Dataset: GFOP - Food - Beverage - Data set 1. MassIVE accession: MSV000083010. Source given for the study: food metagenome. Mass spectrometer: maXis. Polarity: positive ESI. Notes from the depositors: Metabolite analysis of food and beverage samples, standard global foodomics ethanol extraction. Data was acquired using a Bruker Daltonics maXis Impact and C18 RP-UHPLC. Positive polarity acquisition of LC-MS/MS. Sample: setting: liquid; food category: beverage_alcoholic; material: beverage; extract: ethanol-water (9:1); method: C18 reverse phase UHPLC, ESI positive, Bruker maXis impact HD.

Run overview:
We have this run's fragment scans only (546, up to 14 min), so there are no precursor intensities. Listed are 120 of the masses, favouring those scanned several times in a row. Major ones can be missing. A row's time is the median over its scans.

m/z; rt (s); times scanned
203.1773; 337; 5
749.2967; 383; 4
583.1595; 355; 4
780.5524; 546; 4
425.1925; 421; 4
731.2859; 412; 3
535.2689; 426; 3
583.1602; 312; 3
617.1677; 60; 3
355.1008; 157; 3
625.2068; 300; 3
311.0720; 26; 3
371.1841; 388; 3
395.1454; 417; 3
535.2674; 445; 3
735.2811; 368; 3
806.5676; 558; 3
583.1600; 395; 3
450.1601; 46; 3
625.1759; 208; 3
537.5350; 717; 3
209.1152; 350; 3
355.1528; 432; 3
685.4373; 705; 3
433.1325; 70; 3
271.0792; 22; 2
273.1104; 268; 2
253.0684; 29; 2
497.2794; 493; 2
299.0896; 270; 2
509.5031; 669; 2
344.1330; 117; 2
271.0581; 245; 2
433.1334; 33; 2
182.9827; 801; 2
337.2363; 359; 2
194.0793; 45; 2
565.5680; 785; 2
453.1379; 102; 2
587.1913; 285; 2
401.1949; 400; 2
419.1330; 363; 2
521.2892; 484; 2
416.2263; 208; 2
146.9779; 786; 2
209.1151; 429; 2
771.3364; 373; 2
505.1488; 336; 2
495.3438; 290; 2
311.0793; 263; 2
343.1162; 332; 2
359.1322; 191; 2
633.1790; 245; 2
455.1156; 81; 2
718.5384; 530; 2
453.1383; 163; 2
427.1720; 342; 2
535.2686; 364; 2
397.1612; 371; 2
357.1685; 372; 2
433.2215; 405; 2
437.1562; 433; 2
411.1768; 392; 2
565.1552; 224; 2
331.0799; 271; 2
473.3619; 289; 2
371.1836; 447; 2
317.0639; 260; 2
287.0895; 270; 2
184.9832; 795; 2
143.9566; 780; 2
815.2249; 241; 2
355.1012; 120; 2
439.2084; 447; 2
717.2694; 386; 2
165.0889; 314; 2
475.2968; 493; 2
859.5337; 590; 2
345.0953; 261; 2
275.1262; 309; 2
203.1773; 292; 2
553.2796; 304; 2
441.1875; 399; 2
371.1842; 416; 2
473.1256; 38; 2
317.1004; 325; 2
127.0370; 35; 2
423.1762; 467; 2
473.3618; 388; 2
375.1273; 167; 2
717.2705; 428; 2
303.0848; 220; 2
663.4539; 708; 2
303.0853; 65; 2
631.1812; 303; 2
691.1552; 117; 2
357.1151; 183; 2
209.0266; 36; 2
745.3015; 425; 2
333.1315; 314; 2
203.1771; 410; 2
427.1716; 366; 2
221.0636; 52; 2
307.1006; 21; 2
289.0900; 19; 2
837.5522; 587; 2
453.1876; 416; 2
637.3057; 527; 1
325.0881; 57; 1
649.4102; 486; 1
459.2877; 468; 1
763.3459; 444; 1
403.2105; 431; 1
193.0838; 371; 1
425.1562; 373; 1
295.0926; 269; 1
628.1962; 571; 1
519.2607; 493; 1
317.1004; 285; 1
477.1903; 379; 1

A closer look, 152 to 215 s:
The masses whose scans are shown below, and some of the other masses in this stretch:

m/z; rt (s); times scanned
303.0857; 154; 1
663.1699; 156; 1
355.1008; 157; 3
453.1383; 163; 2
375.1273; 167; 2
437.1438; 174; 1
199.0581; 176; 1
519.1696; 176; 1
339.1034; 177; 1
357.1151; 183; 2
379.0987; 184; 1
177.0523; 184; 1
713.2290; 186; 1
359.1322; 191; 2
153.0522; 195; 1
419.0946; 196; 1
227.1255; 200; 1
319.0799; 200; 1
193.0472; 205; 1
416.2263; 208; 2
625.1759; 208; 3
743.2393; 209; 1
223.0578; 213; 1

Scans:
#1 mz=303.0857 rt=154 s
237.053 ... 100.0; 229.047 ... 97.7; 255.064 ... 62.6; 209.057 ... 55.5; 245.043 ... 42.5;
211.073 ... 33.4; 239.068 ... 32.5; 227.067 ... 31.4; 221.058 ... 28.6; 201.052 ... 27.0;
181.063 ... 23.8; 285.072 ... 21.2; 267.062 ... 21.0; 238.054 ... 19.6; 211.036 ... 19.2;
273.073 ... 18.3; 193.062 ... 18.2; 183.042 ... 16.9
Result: Ion C16H15O6+, likely [M+H]+ of C16H14O6; structure open.
Assigned peaks: 181.063 = C13H9O+; 183.042 = C12H7O2+; 193.062 = C14H9O+; 201.052 = C12H9O3+; 209.057 = C14H9O2+ (loss of C2H6O4); 211.036 = C13H7O3+ (loss of C3H8O3); 211.073 = C14H11O2+ (loss of C2H4O4); 221.058 = C15H9O2+; 227.067 = C14H11O3+ (loss of C2H4O3); 229.047 = C13H9O4+ (loss of C3H6O2); 237.053 = C15H9O3+; 239.068 = C15H11O3+ (loss of CH2O2 + H2O); 245.043 = C13H9O5+ (loss of C3H6O); 255.064 = C15H11O4+ (loss of CH4O2); 267.062 = C16H11O4+ (loss of 2 H2O); 273.073 = C15H13O5+ (loss of CH2O); 285.072 = C16H13O5+ (loss of H2O)
Possible structures (probability): O=C1C=CC23CC(O)(COC2=C1O)Cc1cc(O)c(O)cc13 as [M+H]+, p=10%; OCC1(O)COc2c(ccc(O)c2O)-c2cc(O)c(O)cc2C1 as [M+H-H2O]+, p=8%; not listed, p=82%

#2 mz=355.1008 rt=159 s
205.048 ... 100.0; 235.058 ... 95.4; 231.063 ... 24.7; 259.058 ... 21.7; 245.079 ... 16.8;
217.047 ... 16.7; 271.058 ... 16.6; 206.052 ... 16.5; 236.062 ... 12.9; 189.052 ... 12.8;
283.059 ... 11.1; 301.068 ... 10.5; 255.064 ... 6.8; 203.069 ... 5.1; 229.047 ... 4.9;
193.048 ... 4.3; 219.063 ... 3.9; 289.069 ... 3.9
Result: [M+H]+ of C16H18O9; a weak lead is Biflorin, Cc1cc(=O)c2c(O)c(C3OC(CO)C(O)C(O)C3O)c(O)cc2o1 or something close to it.
Assigned peaks: 189.052 = C11H9O3+; 193.048 = C10H9O4+; 203.069 = C12H11O3+; 205.048 = C11H9O4+; 217.047 = C12H9O4+; 229.047 = C13H9O4+; 231.063 = C13H11O4+; 235.058 = C12H11O5+; 245.079 = C14H13O4+; 255.064 = C15H11O4+; 259.058 = C14H11O5+; 271.058 = C15H11O5+; 283.059 = C16H11O5+; 301.068 = C16H13O6+ (loss of 3 H2O)
Possible structures for C16H18O9 [M+H]+ (probability): Biflorin, Cc1cc(=O)c2c(O)c(C3OC(CO)C(O)C(O)C3O)c(O)cc2o1, p=19%; Isobiflorin, Cc1cc(=O)c2c(O)cc(O)c(C3OC(CO)C(O)C(O)C3O)c2o1, p=19%; not listed, p=62%

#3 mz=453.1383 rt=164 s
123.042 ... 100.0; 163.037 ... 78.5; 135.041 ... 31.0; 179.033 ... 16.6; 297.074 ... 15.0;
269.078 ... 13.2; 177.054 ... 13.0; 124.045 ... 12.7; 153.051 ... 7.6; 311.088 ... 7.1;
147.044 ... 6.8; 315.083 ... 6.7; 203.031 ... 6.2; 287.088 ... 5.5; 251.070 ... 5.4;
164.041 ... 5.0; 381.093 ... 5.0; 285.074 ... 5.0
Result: [M+H]+ of C21H24O11; a weak lead is O=C(c1ccc(O)c(C2OC(CO)C(O)C(O)C2O)c1O)C(O)Cc1ccc(O)c(O)c1 or something close to it. Likely class: Linear 1,3-diarylpropanoids.
Assigned peaks: 123.042 = C7H7O2+; 135.041 = C8H7O2+; 147.044 = C9H7O2+; 163.037 = C9H7O3+; 177.054 = C10H9O3+; 179.033 = C9H7O4+; 203.031 = C11H7O4+; 269.078 = C16H13O4+; 285.074 = C16H13O5+; 287.088 = C16H15O5+; 311.088 = C18H15O5+; 315.083 = C17H15O6+; 381.093 = C21H17O7+
Possible structures for C21H24O11 [M+H]+ (probability): O=C(c1ccc(O)c(C2OC(CO)C(O)C(O)C2O)c1O)C(O)Cc1ccc(O)c(O)c1, p=23%; not listed, p=77%

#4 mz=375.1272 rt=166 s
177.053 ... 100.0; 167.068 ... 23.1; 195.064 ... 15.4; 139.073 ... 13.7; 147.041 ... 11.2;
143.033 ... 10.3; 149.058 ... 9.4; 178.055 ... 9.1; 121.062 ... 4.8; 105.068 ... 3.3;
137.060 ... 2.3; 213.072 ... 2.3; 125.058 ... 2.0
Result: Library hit: Swertiamarin; C16H22O10; [M+H]+; C=CC1C(OC2OC(CO)C(O)C(O)C2O)OC=C2C(=O)OCCC21O. Regioisomers cannot be ruled out by MS2. Belongs to Organic oxygen compounds / Organooxygen compounds.
Assigned peaks: 105.068 = C8H9+; 121.062 = C8H9O+; 125.058 = C7H9O2+; 139.073 = C8H11O2+; 143.033 = C6H7O4+; 147.041 = C9H7O2+; 149.058 = C9H9O2+; 167.068 = C9H11O3+; 177.053 = C10H9O3+; 195.064 = C10H11O4+; 213.072 = C10H13O5+

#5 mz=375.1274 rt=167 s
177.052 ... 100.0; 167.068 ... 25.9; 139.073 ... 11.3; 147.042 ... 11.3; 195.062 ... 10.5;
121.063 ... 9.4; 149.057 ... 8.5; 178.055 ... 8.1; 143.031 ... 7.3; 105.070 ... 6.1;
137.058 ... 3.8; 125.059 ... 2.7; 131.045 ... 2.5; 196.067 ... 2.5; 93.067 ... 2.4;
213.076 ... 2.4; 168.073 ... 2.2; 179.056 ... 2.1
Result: C16H22O10, seen as [M+H]+. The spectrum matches Swertiamarin, C=CC1C(OC2OC(CO)C(O)C(O)C2O)OC=C2C(=O)OCCC21O (MSI level 2). No standard was run, so an isomer is possible. Class: Organic oxygen compounds / Organooxygen compounds.
Assigned peaks: 105.070 = C8H9+; 121.063 = C8H9O+; 125.059 = C7H9O2+; 137.058 = C8H9O2+; 139.073 = C8H11O2+; 143.031 = C6H7O4+; 147.042 = C9H7O2+; 149.057 = C9H9O2+; 167.068 = C9H11O3+; 177.052 = C10H9O3+; 195.062 = C10H11O4+

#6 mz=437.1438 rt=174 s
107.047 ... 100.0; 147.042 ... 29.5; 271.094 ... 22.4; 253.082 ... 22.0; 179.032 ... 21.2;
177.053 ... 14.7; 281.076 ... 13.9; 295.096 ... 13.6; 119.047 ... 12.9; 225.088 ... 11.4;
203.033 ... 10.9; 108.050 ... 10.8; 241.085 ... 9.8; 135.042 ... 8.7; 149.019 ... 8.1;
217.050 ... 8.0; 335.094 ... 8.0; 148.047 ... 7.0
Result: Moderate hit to Coatlin A, C(O)C1OC(c2c(O)ccc(C(=O)C(O)Cc3ccc(O)cc3)c2O)C(O)C(O)C1O; C21H24O10 as [M+H]+. The formula is firmer than the structure. Ambiguous: O=C(Cc1ccc(O)cc1)C(O)c1ccc(O)c(C2OC(CO)C(O)C(O)C2O)c1O fits too. Class: Phenylpropanoids and polyketides > Linear 1,3-diarylpropanoids.
Assigned peaks: 107.047 = C7H7O+; 119.047 = C8H7O+; 135.042 = C8H7O2+; 147.042 = C9H7O2+; 177.053 = C10H9O3+; 179.032 = C9H7O4+; 203.033 = C11H7O4+; 225.088 = C15H13O2+; 253.082 = C16H13O3+; 271.094 = C16H15O4+; 335.094 = C13H19O10+

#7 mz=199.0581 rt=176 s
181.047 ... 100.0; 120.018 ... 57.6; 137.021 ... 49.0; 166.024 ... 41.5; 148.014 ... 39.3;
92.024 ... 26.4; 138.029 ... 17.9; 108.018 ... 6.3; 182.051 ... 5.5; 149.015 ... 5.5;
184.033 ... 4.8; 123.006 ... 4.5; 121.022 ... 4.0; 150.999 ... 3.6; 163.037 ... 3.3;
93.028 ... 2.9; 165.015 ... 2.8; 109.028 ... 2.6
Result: Ion C9H11O5+, likely [M+H]+ of C9H10O5; structure open. Likely class: Benzene and substituted derivatives.
Assigned peaks: 137.021 = C7H5O3+ (loss of C2H6O2); 181.047 = C9H9O4+ (loss of H2O)
Possible structures for C9H10O5 [M+H]+ (probability): 2-Hydroxy-3,4-Dimethoxybenzoic Acid, COc1ccc(C(=O)O)c(O)c1OC, p=31%; 3-hydroxy-2,4-dimethoxybenzoic acid, COc1ccc(C(=O)O)c(OC)c1O, p=6%; not listed, p=63%

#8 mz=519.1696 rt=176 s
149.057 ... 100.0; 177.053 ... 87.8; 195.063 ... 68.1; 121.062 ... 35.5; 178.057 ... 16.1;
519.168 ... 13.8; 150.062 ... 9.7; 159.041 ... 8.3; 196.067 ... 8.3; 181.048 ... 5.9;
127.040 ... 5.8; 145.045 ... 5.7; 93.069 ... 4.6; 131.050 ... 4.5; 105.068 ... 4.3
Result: Formula C22H30O14, ion [M+H]+. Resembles 6'-O-beta-D-Glucosylgentiopicroside (C=CC1C2=CCOC(=O)C2=COC1OC1OC(COC2OC(CO)C(O)C(O)C2O)C(O)C(O)C1O) but not peak for peak; possibly an isomer. Belongs to Organic oxygen compounds / Organooxygen compounds.
Assigned peaks: 93.069 = C7H9+; 105.068 = C8H9+; 121.062 = C8H9O+; 149.057 = C9H9O2+; 159.041 = C10H7O2+; 177.053 = C10H9O3+; 195.063 = C10H11O4+; 519.168 = precursor

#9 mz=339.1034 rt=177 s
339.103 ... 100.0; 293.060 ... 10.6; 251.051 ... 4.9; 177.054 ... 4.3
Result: Tentative composition C16H19O8+. This scan alone may not settle the call.
Assigned peaks: 177.054 = C10H9O3+; 251.051 = C12H11O6+ (loss of C4H8O2); 293.060 = C14H13O7+ (loss of C2H6O); 339.103 = precursor
Possible structures for C16H20O9 [M+H-H2O]+ (probability): HY-N2723, COc1cc(C=CC(=O)OCC2OC(O)C(O)C(O)C2O)ccc1O, p=12%; Feruloyl Hexoside, COc1cc(C=CC(=O)OC2OC(CO)C(O)C(O)C2O)ccc1O, p=9%; not listed, p=79%

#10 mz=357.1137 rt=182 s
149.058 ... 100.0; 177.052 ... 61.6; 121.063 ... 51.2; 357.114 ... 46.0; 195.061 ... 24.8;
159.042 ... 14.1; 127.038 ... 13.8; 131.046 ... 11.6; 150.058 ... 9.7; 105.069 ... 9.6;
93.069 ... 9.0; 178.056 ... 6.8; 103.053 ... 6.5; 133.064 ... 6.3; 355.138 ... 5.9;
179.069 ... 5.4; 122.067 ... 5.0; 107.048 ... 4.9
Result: Composition C16H21O9+; not identified further.
Assigned peaks: 93.069 = C7H9+; 103.053 = C8H7+; 105.069 = C8H9+; 107.048 = C7H7O+; 121.063 = C8H9O+; 127.038 = C6H7O3+; 133.064 = C9H9O+; 149.058 = C9H9O2+; 159.042 = C10H7O2+; 177.052 = C10H9O3+; 179.069 = C10H11O3+; 357.114 = precursor
Possible structures (probability): Gentiopicroside, C=CC1C2=CCOC(=O)C2=COC1OC1OC(CO)C(O)C(O)C1O as [M+H]+, p=32%; Swertiamarin, C=CC1C(OC2OC(CO)C(O)C(O)C2O)OC=C2C(=O)OCCC21O as [M+H-H2O]+, p=7%; not listed, p=61%

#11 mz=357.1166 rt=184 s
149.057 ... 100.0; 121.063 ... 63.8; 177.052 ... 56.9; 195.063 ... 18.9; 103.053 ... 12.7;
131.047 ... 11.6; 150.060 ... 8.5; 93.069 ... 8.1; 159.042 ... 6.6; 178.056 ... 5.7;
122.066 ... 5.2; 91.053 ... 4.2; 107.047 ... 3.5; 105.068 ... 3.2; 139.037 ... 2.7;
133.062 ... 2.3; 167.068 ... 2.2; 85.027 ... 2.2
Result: Composition C16H21O9+; not identified further.
Assigned peaks: 91.053 = C7H7+; 93.069 = C7H9+; 103.053 = C8H7+; 121.063 = C8H9O+; 131.047 = C9H7O+; 149.057 = C9H9O2+; 159.042 = C10H7O2+; 177.052 = C10H9O3+; 195.063 = C10H11O4+
Possible structures (probability): Gentiopicroside, C=CC1C2=CCOC(=O)C2=COC1OC1OC(CO)C(O)C(O)C1O as [M+H]+, p=32%; Swertiamarin, C=CC1C(OC2OC(CO)C(O)C(O)C2O)OC=C2C(=O)OCCC21O as [M+H-H2O]+, p=7%; not listed, p=61%

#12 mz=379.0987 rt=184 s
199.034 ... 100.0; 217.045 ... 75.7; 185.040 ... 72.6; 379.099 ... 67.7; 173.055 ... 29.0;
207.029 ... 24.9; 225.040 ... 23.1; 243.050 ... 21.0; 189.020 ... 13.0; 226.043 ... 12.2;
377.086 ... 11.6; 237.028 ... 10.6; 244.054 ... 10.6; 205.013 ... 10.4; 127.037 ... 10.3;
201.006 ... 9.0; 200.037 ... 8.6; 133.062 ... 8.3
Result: Ion C16H20NaO9+, likely [M+Na]+ of C16H20O9; structure open.
Assigned peaks: 127.037 = C6H7O3+; 173.055 = C9H10NaO2+; 185.040 = C6H10NaO5+; 199.034 = C10H8NaO3+; 217.045 = C10H10NaO4+; 379.099 = precursor
Possible structures for C16H20O9 [M+Na]+ (probability): Gentiopicroside, C=CC1C2=CCOC(=O)C2=COC1OC1OC(CO)C(O)C(O)C1O, p=45%; not listed, p=55%

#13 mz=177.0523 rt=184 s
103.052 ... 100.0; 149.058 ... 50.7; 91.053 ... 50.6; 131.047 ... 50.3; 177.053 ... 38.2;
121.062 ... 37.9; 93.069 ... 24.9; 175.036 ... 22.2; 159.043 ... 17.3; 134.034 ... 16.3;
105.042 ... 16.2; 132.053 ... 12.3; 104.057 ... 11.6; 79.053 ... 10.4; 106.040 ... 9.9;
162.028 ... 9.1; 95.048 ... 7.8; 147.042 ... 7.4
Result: Composition C10H9O3+; not identified further.
Assigned peaks: 79.053 = C6H7+ (loss of C4H2O3); 91.053 = C7H7+ (loss of C3H2O3); 93.069 = C7H9+ (loss of C3O3); 95.048 = C6H7O+ (loss of C4H2O2); 103.052 = C8H7+ (loss of C2H2O3); 121.062 = C8H9O+ (loss of C2O2); 131.047 = C9H7O+ (loss of CH2O2); 147.042 = C9H7O2+ (loss of CH2O); 149.058 = C9H9O2+ (loss of CO); 159.043 = C10H7O2+ (loss of H2O); 177.053 = precursor

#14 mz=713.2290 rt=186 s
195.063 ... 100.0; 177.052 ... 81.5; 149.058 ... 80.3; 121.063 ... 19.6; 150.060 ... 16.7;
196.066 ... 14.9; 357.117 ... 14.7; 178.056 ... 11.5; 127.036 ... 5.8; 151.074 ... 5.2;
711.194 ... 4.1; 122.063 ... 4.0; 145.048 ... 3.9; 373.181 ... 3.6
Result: Tentative composition C32H41O18+.
Assigned peaks: 121.063 = C8H9O+; 127.036 = C6H7O3+; 149.058 = C9H9O2+; 151.074 = C9H11O2+; 177.052 = C10H9O3+; 195.063 = C10H11O4+; 357.117 = C16H21O9+

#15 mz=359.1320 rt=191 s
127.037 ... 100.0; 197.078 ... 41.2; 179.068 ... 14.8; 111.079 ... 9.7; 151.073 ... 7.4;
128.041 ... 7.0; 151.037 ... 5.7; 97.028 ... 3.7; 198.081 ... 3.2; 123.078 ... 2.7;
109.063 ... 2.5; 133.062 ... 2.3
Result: C16H22O9, seen as [M+H]+. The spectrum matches sweroside, C=CC1C(OC2OC(CO)C(O)C(O)C2O)OC=C2C(=O)OCCC21 (MSI level 2). No standard was run, so an isomer is possible. Belongs to Organooxygen compounds.
Assigned peaks: 97.028 = C5H5O2+; 109.063 = C7H9O+; 111.079 = C7H11O+; 123.078 = C8H11O+; 127.037 = C6H7O3+; 151.037 = C8H7O3+; 151.073 = C9H11O2+; 179.068 = C10H11O3+; 197.078 = C10H13O4+

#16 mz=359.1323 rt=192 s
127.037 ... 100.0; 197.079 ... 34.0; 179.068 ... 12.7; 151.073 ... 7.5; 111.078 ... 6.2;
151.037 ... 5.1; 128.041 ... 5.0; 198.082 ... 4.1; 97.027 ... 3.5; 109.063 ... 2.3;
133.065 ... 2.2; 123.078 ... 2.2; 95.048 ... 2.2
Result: Level 2: sweroside | C16H22O9 | [M+H]+ | C=CC1C(OC2OC(CO)C(O)C(O)C2O)OC=C2C(=O)OCCC21 Regioisomers cannot be ruled out by MS2. Class: Organooxygen compounds.
Assigned peaks: 95.048 = C6H7O+; 97.027 = C5H5O2+; 109.063 = C7H9O+; 111.078 = C7H11O+; 123.078 = C8H11O+; 127.037 = C6H7O3+; 151.037 = C8H7O3+; 151.073 = C9H11O2+; 179.068 = C10H11O3+; 197.079 = C10H13O4+

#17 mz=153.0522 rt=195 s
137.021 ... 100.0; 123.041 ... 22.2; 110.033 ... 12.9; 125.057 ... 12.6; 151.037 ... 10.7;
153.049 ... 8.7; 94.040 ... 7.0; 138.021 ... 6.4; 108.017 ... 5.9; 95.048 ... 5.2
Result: Precursor ion composition C6H8F3O+; no structure assigned.
Assigned peaks: 123.041 = C5H6F3+ (loss of CH2O); 125.057 = C5H8F3+ (loss of CO); 137.021 = C5H4F3O+ (loss of CH4); 153.049 = precursor

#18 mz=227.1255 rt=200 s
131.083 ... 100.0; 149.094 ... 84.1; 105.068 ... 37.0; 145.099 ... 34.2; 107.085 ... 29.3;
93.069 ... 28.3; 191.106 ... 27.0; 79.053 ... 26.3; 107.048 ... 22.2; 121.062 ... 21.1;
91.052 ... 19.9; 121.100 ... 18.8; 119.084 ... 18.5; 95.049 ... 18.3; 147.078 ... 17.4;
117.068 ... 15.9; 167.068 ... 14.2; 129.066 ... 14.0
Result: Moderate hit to 12-hydroxyjasmonic acid, O=C(O)CC1CCC(=O)C1CC=CCCO; C12H18O4 as [M+H]+. The formula is firmer than the structure. (Lipids and lipid-like molecules > Fatty Acyls).
Assigned peaks: 79.053 = C6H7+; 91.052 = C7H7+; 93.069 = C7H9+; 95.049 = C6H7O+; 105.068 = C8H9+; 107.048 = C7H7O+; 107.085 = C8H11+; 117.068 = C9H9+; 119.084 = C9H11+; 121.062 = C8H9O+; 121.100 = C9H13+; 131.083 = C10H11+; 145.099 = C11H13+; 147.078 = C10H11O+; 149.094 = C10H13O+ (loss of C2H6O3); 167.068 = C9H11O3+ (loss of C3H8O); 191.106 = C12H15O2+ (loss of 2 H2O)

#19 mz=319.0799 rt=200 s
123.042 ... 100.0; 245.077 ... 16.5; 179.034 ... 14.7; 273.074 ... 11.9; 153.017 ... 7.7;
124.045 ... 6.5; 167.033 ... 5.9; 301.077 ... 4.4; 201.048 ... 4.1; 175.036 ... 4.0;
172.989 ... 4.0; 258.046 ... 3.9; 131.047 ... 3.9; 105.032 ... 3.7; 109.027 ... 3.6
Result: Ion C16H15O7+, likely [M+H]+ of C16H14O7; structure open.
Assigned peaks: 123.042 = C7H7O2+; 153.017 = C7H5O4+; 167.033 = C8H7O4+; 245.077 = C14H13O4+ (loss of C2H2O3); 273.074 = C15H13O5+ (loss of CH2O2)
Possible structures for C16H14O7 [M+H]+ (probability): COc1cc(O)c2c(c1)OC(c1ccc(O)c(O)c1)C(O)C2=O, p=19%; not listed, p=81%

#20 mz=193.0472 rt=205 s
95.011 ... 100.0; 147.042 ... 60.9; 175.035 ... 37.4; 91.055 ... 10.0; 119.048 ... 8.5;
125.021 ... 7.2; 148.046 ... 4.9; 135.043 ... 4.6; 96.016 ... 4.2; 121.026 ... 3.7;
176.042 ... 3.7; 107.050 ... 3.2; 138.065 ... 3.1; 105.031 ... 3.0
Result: Ion C10H9O4+, likely [M+H]+ of C10H8O4; structure open.
Assigned peaks: 91.055 = C7H7+; 95.011 = C5H3O2+ (loss of C5H6O2); 119.048 = C8H7O+ (loss of C2H2O3); 125.021 = C6H5O3+ (loss of C4H4O); 135.043 = C8H7O2+ (loss of C2H2O2); 147.042 = C9H7O2+ (loss of CH2O2)
Possible structures for C10H8O4 [M+H]+ (probability): furan-2-yl-[5-(hydroxymethyl)furan-2-yl]methanone, O=C(c1ccco1)c1ccc(CO)o1, p=20%; Furoin, O=C(c1ccco1)C(O)c1ccco1, p=7%; not listed, p=73%

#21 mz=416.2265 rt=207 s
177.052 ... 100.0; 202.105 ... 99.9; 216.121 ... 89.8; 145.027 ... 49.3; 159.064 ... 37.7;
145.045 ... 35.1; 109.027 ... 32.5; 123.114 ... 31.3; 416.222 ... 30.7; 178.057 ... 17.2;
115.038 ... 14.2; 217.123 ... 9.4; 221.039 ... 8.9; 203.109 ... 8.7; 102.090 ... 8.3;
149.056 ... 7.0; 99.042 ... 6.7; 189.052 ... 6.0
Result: Ion C20H34NO8+, likely [M+H]+ of C20H33NO8; structure open. This scan alone may not settle the call.
Assigned peaks: 99.042 = C5H7O2+; 102.090 = C5H12NO+; 109.027 = C6H5O2+; 115.038 = C5H7O3+; 123.114 = C9H15+; 145.027 = C9H5O2+; 159.064 = C7H11O4+; 177.052 = C10H9O3+; 189.052 = C11H9O3+; 202.105 = C9H16NO4+; 216.121 = C10H18NO4+; 416.222 = precursor
Possible structures for C20H33NO8 [M+H]+ (probability): COC(=O)CCC(=O)OCCN1C(C)(C)CC(OC(=O)CCC(=O)O)CC1(C)C (in silico), p=10%; not listed, p=90%

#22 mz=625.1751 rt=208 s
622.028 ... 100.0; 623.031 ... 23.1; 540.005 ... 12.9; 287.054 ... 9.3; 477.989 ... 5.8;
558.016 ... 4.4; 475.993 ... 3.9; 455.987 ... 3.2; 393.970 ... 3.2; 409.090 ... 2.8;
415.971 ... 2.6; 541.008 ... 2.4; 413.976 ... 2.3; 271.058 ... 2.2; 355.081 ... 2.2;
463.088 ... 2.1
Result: Composition C28H33O16+; not identified further. Some main peaks are unassigned, so the spectrum may be mixed.

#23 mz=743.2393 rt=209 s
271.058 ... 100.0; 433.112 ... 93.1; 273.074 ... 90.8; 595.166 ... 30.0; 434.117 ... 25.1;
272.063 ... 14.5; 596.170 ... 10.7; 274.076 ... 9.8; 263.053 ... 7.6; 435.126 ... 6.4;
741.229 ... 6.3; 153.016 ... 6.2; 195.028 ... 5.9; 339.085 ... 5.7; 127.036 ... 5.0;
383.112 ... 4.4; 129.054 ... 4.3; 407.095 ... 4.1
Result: Ion C33H43O19+, likely [M+H]+ of C33H42O19; structure open. Likely class: Flavonoids.
Assigned peaks: 129.054 = C6H9O3+; 153.016 = C7H5O4+; 195.028 = C9H7O5+; 263.053 = C13H11O6+; 271.058 = C15H11O5+; 273.074 = C15H13O5+; 383.112 = C14H23O12+; 433.112 = C14H25O15+; 435.126 = C21H23O10+
Possible structures for C33H42O19 [M+H]+ (probability): CC1OC(OCC2OC(Oc3cc(O)c4c(c3)OC(c3ccc(OC5OC(CO)C(O)C(O)C5O)cc3)CC4=O)C(O)C(O)C2O)C(O)C(O)C1O, p=8%; CC1OC(OC2C(Oc3cc(O)c4c(c3)OC(c3ccc(O)cc3)CC4=O)OC(COC3OC(CO)C(O)C(O)C3O)C(O)C2O)C(O)C(O)C1O (in silico), p=8%; CC1OC(OC2C(Oc3cc(O)c4c(c3)OC(c3ccc(O)cc3)CC4=O)OC(CO)C(O)C2O)C(O)C(O)C1OC1OC(CO)C(O)C(O)C1O, p=6%; CC1OC(OC2C(Oc3cc(O)c4c(c3)OC(c3ccc(OC5OC(CO)C(O)C(O)C5O)cc3)CC4=O)OC(CO)C(O)C2O)C(O)C(O)C1O, p=4%; not listed, p=74%

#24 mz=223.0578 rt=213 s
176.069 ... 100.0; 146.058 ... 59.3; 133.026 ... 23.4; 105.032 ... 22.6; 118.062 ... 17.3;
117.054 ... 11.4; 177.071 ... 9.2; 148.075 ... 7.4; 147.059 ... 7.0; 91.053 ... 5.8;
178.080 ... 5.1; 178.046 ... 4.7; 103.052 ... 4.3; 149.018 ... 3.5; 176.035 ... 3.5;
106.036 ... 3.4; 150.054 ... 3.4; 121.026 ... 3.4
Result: Composition C11H11O5+; not identified further. This scan alone may not settle the call.

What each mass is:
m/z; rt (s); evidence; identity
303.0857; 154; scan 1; probably C16H14O6 [M+H]+
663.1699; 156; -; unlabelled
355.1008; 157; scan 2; tentatively Biflorin or an isomer, C16H18O9 [M+H]+
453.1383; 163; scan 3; tentatively O=C(c1ccc(O)c(C2OC(CO)C(O)C(O)C2O)c1O)C(O)Cc1ccc(O)c(O)c1 or an isomer, C21H24O11 [M+H]+
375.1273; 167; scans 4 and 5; putatively Swertiamarin or an isomer, C16H22O10 [M+H]+
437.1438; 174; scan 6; tentatively Coatlin A or an isomer, C21H24O10 [M+H]+
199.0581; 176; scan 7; probably C9H10O5 [M+H]+
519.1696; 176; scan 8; tentatively 6'-O-beta-D-Glucosylgentiopicroside or an isomer, C22H30O14 [M+H]+
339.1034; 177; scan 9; tentatively C16H19O8+
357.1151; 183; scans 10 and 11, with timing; probably [M+H]+ of the molecule that gives 379.0987 (C16H20O9)
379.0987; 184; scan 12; probably C16H20O9 [M+Na]+
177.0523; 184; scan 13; C10H9O3+
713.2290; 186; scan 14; tentatively C32H41O18+
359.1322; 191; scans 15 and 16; putatively sweroside or an isomer, C16H22O9 [M+H]+
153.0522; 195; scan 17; C6H8F3O+
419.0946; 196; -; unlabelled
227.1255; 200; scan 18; tentatively 12-hydroxyjasmonic acid or an isomer, C12H18O4 [M+H]+
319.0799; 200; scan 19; probably C16H14O7 [M+H]+
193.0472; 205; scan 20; probably C10H8O4 [M+H]+
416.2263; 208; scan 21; probably C20H33NO8 [M+H]+
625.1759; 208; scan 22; probably C28H33O16+ (the spectrum may be mixed)
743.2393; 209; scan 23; probably C33H42O19 [M+H]+
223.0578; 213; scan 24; probably C11H11O5+

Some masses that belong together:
- At 184 s, 2 masses probably come from one molecule, C16H20O9: 379.0987 [M+Na]+ and 357.1151 [M+H]+.